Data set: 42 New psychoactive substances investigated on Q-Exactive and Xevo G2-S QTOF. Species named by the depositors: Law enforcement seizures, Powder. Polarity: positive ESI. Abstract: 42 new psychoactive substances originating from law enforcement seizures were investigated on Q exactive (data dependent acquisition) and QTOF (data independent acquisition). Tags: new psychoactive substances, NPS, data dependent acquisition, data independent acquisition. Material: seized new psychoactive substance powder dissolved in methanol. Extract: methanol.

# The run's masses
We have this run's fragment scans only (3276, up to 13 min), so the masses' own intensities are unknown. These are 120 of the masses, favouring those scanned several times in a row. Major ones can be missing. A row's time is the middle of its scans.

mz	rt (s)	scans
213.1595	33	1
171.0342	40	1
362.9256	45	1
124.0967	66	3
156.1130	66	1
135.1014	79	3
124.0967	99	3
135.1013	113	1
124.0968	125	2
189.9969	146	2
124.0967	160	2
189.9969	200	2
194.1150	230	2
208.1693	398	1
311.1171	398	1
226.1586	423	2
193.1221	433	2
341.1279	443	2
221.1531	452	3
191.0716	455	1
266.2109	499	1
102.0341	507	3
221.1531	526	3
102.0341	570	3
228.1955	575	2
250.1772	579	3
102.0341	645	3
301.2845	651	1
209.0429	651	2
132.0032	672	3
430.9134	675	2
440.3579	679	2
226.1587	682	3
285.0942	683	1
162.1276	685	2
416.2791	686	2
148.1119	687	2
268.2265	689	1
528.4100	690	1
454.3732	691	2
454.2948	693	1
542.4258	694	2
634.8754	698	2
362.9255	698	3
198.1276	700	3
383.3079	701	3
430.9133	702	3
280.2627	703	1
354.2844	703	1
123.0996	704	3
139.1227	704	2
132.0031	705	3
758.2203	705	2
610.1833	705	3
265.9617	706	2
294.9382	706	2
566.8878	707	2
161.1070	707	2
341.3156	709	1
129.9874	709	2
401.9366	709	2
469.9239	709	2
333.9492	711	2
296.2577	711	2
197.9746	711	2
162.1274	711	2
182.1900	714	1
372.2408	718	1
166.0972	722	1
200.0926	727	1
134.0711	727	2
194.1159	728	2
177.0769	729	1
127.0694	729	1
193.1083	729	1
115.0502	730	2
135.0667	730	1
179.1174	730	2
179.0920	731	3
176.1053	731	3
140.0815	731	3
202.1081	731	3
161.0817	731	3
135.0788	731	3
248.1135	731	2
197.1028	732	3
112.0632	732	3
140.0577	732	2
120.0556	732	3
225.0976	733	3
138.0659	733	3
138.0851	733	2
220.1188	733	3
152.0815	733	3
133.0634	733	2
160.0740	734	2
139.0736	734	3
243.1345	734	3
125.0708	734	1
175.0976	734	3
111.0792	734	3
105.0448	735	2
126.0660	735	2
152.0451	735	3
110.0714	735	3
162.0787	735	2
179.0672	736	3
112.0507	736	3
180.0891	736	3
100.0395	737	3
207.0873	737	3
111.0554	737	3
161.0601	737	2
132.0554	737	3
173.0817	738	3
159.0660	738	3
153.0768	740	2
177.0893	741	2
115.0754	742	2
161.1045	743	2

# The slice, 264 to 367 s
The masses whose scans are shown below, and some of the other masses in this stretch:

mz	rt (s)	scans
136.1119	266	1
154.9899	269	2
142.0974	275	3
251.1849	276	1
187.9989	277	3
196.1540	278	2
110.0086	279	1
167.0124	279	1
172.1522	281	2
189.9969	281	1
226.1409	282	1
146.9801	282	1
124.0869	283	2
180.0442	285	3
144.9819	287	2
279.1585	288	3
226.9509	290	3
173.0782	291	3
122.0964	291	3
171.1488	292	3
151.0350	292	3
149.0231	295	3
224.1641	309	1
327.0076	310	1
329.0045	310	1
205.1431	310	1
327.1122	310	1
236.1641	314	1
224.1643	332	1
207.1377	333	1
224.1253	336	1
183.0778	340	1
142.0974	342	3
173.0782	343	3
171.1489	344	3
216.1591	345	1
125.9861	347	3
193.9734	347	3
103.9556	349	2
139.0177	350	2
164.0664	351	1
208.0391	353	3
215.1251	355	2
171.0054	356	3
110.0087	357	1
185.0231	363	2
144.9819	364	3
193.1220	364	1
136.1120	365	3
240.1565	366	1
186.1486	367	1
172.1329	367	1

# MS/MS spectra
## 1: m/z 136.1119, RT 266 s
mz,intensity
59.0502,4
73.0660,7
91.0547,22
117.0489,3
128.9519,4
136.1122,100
Ion formula C9H14N+; adduct and structure open.
Fragment ions: 136.1122 C9H14N+ (precursor) | 91.0547 C7H7+ loss of C2H7N

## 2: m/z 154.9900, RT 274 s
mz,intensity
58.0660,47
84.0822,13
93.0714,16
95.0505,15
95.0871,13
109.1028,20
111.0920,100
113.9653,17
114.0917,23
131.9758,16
Unknown.

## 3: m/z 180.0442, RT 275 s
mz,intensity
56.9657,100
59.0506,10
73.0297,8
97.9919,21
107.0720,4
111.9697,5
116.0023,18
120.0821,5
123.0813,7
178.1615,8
Likely calcium adduct ion: CaC6H10N3O+.

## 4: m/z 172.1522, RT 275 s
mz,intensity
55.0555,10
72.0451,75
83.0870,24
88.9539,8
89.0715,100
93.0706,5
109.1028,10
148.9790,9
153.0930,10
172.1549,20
[M+H]+ of C9H18N2O; best candidate, uncertain: 3-Cyclohexyl-1,1-dimethylurea, CN(C)C(=O)NC1CCCCC1. The selected precursor is its M+1 isotope peak.

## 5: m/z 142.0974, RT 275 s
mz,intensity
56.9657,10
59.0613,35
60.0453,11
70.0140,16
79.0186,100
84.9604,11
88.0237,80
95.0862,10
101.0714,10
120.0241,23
C6H12N3O+; most likely C6H11N3O as [M+H]+. No structure assigned. Some main peaks are unassigned, so the spectrum may be mixed.

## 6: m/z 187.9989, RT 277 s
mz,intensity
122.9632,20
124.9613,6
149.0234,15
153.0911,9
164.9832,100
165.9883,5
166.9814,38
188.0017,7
Reads as inorganic or metal-containing ion.

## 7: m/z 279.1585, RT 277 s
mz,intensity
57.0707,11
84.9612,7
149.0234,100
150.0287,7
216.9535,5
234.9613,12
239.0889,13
C16H23O4+; most likely C16H22O4 as [M+H]+. No structure assigned. Class: Benzene and substituted derivatives.
Chance of each structure for C16H22O4 [M+H]+: Dibutyl phthalate, CCCCOC(=O)c1ccccc1C(=O)OCCCC 44% | Diisobutyl phthalate, CC(C)COC(=O)c1ccccc1C(=O)OCC(C)C 10% | not listed 46%
Fragment ions: 149.0234 C8H5O3+ | 57.0707 C4H9+

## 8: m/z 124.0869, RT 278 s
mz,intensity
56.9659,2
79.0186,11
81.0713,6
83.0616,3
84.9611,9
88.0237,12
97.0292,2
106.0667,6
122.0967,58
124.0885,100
Tentative composition C6H10N3+.

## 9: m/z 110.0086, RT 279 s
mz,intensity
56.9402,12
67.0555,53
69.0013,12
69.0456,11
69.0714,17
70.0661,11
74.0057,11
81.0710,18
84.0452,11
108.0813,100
No annotation.

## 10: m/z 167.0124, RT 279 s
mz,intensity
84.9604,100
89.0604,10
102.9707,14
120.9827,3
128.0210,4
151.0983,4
Reads as inorganic or metal-containing ion.

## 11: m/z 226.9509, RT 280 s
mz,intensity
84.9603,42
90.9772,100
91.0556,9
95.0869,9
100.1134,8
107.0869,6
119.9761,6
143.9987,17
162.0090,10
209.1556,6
Reads as salt cluster ion.

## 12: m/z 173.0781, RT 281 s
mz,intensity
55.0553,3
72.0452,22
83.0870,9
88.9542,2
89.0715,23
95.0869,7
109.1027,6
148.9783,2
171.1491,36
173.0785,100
No annotation.

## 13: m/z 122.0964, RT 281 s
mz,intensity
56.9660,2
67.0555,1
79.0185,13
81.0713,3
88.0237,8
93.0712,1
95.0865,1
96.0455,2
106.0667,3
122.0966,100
C8H12N+; most likely C8H11N as [M+H]+. No structure assigned.

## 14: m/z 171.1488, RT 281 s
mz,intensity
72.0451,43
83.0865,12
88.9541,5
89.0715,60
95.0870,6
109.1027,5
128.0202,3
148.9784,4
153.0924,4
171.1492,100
C9H19N2O+; most likely C9H18N2O as [M+H]+. No structure assigned.
Chance of each structure for C9H18N2O [M+H]+: 3-Cyclohexyl-1,1-dimethylurea, CN(C)C(=O)NC1CCCCC1 48% | not listed 52%
Fragment ions: 171.1492 C9H19N2O+ (precursor) | 109.1027 C8H13+ loss of CH6N2O | 95.0870 C7H11+ loss of C2H8N2O | 89.0715 C3H9N2O+ loss of C6H10 | 83.0865 C6H11+ loss of C3H8N2O | 72.0451 C3H6NO+ loss of C6H13N

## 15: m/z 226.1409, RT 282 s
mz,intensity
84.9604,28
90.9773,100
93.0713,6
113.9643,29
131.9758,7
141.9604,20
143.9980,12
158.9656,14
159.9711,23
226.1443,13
Tentative composition C10H21NNaO3+. Another ion of the same compound would help confirm this. Some main peaks are unassigned, so the spectrum may be mixed.

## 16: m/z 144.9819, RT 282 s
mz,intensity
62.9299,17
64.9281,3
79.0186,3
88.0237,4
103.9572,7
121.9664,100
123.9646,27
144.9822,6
Reads as inorganic or metal-containing ion.

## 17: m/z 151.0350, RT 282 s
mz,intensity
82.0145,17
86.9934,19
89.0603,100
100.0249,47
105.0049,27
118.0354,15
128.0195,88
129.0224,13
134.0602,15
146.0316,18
Likely magnesium adduct ion: MgC5H7N2O2+.

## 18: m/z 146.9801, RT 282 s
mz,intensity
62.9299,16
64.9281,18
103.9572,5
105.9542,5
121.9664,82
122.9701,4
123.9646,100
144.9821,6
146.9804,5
Reads as inorganic or metal-containing ion.

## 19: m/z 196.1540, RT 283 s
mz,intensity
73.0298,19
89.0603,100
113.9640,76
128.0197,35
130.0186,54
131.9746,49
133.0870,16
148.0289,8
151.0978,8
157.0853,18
C8H22NO4+; most likely C8H18O4 as [M+NH4]+. No structure assigned. Some main peaks are unassigned, so the spectrum may be mixed.

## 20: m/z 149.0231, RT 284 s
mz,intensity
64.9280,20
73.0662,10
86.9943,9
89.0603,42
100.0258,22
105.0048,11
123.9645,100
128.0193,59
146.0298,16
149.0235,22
Not annotated.

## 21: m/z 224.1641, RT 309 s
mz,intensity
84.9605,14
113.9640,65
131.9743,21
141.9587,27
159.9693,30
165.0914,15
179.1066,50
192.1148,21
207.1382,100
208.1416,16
Ion formula C13H22NO2+; adduct and structure open. Class: Benzene and substituted derivatives.
Fragment ions: 207.1382 C13H19O2+ loss of NH3 | 179.1066 C11H15O2+ loss of C2H7N | 165.0914 C10H13O2+ loss of C3H9N

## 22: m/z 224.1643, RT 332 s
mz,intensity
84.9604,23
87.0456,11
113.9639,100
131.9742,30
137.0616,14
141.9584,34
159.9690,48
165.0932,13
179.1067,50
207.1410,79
Ion formula C13H22NO2+; adduct and structure open. Some main peaks are unassigned, so the spectrum may be mixed.

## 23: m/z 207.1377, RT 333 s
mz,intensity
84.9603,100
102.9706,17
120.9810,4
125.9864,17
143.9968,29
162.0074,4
Ion formula C13H19O2+; adduct and structure open. Another ion of the same compound would help confirm this. Some main peaks are unassigned, so the spectrum may be mixed.

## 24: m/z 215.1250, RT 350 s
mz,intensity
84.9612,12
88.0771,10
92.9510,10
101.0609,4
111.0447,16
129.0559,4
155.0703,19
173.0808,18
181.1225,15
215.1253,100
Not annotated.

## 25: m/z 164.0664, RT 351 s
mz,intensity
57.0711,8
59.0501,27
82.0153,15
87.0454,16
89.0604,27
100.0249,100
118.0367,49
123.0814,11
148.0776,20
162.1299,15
Likely magnesium adduct ion: MgC6H10N3O+. This scan alone may not settle the call.

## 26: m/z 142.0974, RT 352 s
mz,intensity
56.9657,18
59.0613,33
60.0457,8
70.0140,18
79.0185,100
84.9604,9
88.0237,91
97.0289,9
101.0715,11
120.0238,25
C6H12N3O+; most likely C6H11N3O as [M+H]+. No structure assigned. Some main peaks are unassigned, so the spectrum may be mixed.

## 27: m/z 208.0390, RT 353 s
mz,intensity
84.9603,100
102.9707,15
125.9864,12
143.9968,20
Likely calcium adduct ion: CaC7H10N3O2+.

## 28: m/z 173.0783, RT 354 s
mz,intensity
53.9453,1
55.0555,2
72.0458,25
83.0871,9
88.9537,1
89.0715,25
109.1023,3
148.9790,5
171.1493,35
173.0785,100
Ion formula C6H14NaO4+; adduct and structure open. Another ion of the same compound would help confirm this.

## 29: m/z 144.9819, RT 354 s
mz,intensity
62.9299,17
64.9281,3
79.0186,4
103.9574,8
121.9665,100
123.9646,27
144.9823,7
Reads as inorganic or metal-containing ion.

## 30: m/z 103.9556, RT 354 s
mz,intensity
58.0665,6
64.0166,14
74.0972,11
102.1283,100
Not annotated.

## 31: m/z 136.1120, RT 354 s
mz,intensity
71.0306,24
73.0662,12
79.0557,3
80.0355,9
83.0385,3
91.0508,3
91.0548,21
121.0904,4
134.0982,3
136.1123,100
Ion formula C9H14N+; adduct and structure open.

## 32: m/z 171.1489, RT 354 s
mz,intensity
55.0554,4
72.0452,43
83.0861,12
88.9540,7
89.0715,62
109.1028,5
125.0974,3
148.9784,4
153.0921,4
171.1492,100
[M+H]+ of C9H18N2O; best candidate, uncertain: 3-Cyclohexyl-1,1-dimethylurea, CN(C)C(=O)NC1CCCCC1.
Chance of each structure for C9H18N2O [M+H]+: 3-Cyclohexyl-1,1-dimethylurea, CN(C)C(=O)NC1CCCCC1 64% | not listed 36%
Fragment ions: 171.1492 C9H19N2O+ (precursor) | 125.0974 C8H13O+ loss of CH6N2 | 109.1028 C8H13+ loss of CH6N2O | 89.0715 C3H9N2O+ loss of C6H10 | 83.0861 C6H11+ loss of C3H8N2O | 72.0452 C3H6NO+ loss of C6H13N | 55.0554 C4H7+

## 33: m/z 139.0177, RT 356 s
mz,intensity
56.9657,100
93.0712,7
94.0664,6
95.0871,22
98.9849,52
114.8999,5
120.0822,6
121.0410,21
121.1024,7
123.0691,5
Likely calcium adduct ion: CaC4H7N2O+. This scan alone may not settle the call.

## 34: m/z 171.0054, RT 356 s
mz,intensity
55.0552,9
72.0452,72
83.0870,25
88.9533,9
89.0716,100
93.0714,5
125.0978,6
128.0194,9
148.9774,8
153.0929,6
No confident match or formula.

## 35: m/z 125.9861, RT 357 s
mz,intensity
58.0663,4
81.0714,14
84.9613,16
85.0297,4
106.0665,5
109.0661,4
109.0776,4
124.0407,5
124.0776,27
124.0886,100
Unassigned.

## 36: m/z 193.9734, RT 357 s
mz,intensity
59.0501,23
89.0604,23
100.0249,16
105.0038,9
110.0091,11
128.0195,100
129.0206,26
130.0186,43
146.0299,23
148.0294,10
No annotation.

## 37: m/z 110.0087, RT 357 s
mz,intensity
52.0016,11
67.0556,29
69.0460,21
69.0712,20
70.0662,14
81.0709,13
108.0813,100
Unknown.

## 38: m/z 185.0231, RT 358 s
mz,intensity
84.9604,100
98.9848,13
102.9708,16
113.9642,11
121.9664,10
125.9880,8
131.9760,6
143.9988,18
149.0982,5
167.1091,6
Likely calcium adduct ion: CaC6H8N3Na+.

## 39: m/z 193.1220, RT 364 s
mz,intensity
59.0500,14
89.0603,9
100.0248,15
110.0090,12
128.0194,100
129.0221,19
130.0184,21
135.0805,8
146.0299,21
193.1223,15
Tentative composition C12H17O2+. The call may need more than this one scan. Some main peaks are unassigned, so the spectrum may be mixed.

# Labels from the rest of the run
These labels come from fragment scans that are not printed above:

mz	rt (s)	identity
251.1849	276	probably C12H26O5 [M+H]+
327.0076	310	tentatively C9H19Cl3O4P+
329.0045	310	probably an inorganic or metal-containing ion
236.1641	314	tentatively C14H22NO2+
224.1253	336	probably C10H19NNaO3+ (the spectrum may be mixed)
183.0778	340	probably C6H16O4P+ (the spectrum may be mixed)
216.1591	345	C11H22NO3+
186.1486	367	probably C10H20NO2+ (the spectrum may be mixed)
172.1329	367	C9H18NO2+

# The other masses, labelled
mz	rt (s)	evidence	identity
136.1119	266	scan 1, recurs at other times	C9H14N+ (perhaps background, or a peak's tail)
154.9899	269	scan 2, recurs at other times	unassigned (perhaps background, or a peak's tail)
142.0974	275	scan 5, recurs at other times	probably C6H11N3O [M+H]+ (the spectrum may be mixed) (perhaps background, or a peak's tail)
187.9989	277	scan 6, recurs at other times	probably an inorganic or metal-containing ion (perhaps background, or a peak's tail)
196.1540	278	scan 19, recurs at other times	probably C8H18O4 [M+NH4]+ (the spectrum may be mixed) (perhaps background, or a peak's tail)
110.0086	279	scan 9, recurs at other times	unassigned (perhaps background, or a peak's tail)
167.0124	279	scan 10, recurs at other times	probably an inorganic or metal-containing ion (perhaps background, or a peak's tail)
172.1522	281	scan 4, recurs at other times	perhaps an isotope peak of C9H19N2O+ (perhaps background, or a peak's tail)
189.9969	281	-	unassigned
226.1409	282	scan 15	tentatively C10H21NNaO3+ (the spectrum may be mixed)
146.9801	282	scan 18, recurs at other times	probably an inorganic or metal-containing ion (perhaps background, or a peak's tail)
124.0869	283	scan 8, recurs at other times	tentatively C6H10N3+ (perhaps background, or a peak's tail)
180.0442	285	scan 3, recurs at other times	probably a calcium adduct ion (perhaps background, or a peak's tail)
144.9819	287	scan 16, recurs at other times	probably an inorganic or metal-containing ion (perhaps background, or a peak's tail)
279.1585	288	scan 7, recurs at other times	probably C16H22O4 [M+H]+ (perhaps background, or a peak's tail)
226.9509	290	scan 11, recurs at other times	probably a salt cluster ion (perhaps background, or a peak's tail)
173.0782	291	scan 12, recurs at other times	unassigned (perhaps background, or a peak's tail)
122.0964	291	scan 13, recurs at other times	probably C8H11N [M+H]+ (perhaps background, or a peak's tail)
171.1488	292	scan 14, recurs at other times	probably C9H18N2O [M+H]+ (perhaps background, or a peak's tail)
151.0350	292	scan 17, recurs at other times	probably a magnesium adduct ion (perhaps background, or a peak's tail)
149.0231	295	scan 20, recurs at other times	unassigned (perhaps background, or a peak's tail)
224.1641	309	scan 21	C13H22NO2+
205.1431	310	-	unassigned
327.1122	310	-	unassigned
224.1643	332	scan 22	probably C13H22NO2+ (the spectrum may be mixed)
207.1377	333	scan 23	probably C13H19O2+ (the spectrum may be mixed)
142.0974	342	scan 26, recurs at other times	probably C6H11N3O [M+H]+ (the spectrum may be mixed) (perhaps background, or a peak's tail)
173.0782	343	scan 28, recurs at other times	probably C6H14NaO4+ (perhaps background, or a peak's tail)
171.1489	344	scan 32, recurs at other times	tentatively 3-Cyclohexyl-1,1-dimethylurea, C9H18N2O [M+H]+ (perhaps background, or a peak's tail)
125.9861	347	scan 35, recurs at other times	unassigned (perhaps background, or a peak's tail)
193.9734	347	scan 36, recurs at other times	unassigned (perhaps background, or a peak's tail)
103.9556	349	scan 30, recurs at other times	unassigned (perhaps background, or a peak's tail)
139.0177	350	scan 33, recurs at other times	probably a calcium adduct ion (perhaps background, or a peak's tail)
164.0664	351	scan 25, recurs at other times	probably a magnesium adduct ion (perhaps background, or a peak's tail)
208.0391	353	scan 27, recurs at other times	probably a calcium adduct ion (perhaps background, or a peak's tail)
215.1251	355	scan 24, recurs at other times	unassigned (perhaps background, or a peak's tail)
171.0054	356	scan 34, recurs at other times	unassigned (perhaps background, or a peak's tail)
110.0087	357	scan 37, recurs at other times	unassigned (perhaps background, or a peak's tail)
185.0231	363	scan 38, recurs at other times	probably a calcium adduct ion (perhaps background, or a peak's tail)
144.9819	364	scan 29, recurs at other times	probably an inorganic or metal-containing ion (perhaps background, or a peak's tail)
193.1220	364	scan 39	tentatively C12H17O2+ (the spectrum may be mixed)
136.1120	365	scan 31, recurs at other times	probably C9H14N+ (perhaps background, or a peak's tail)
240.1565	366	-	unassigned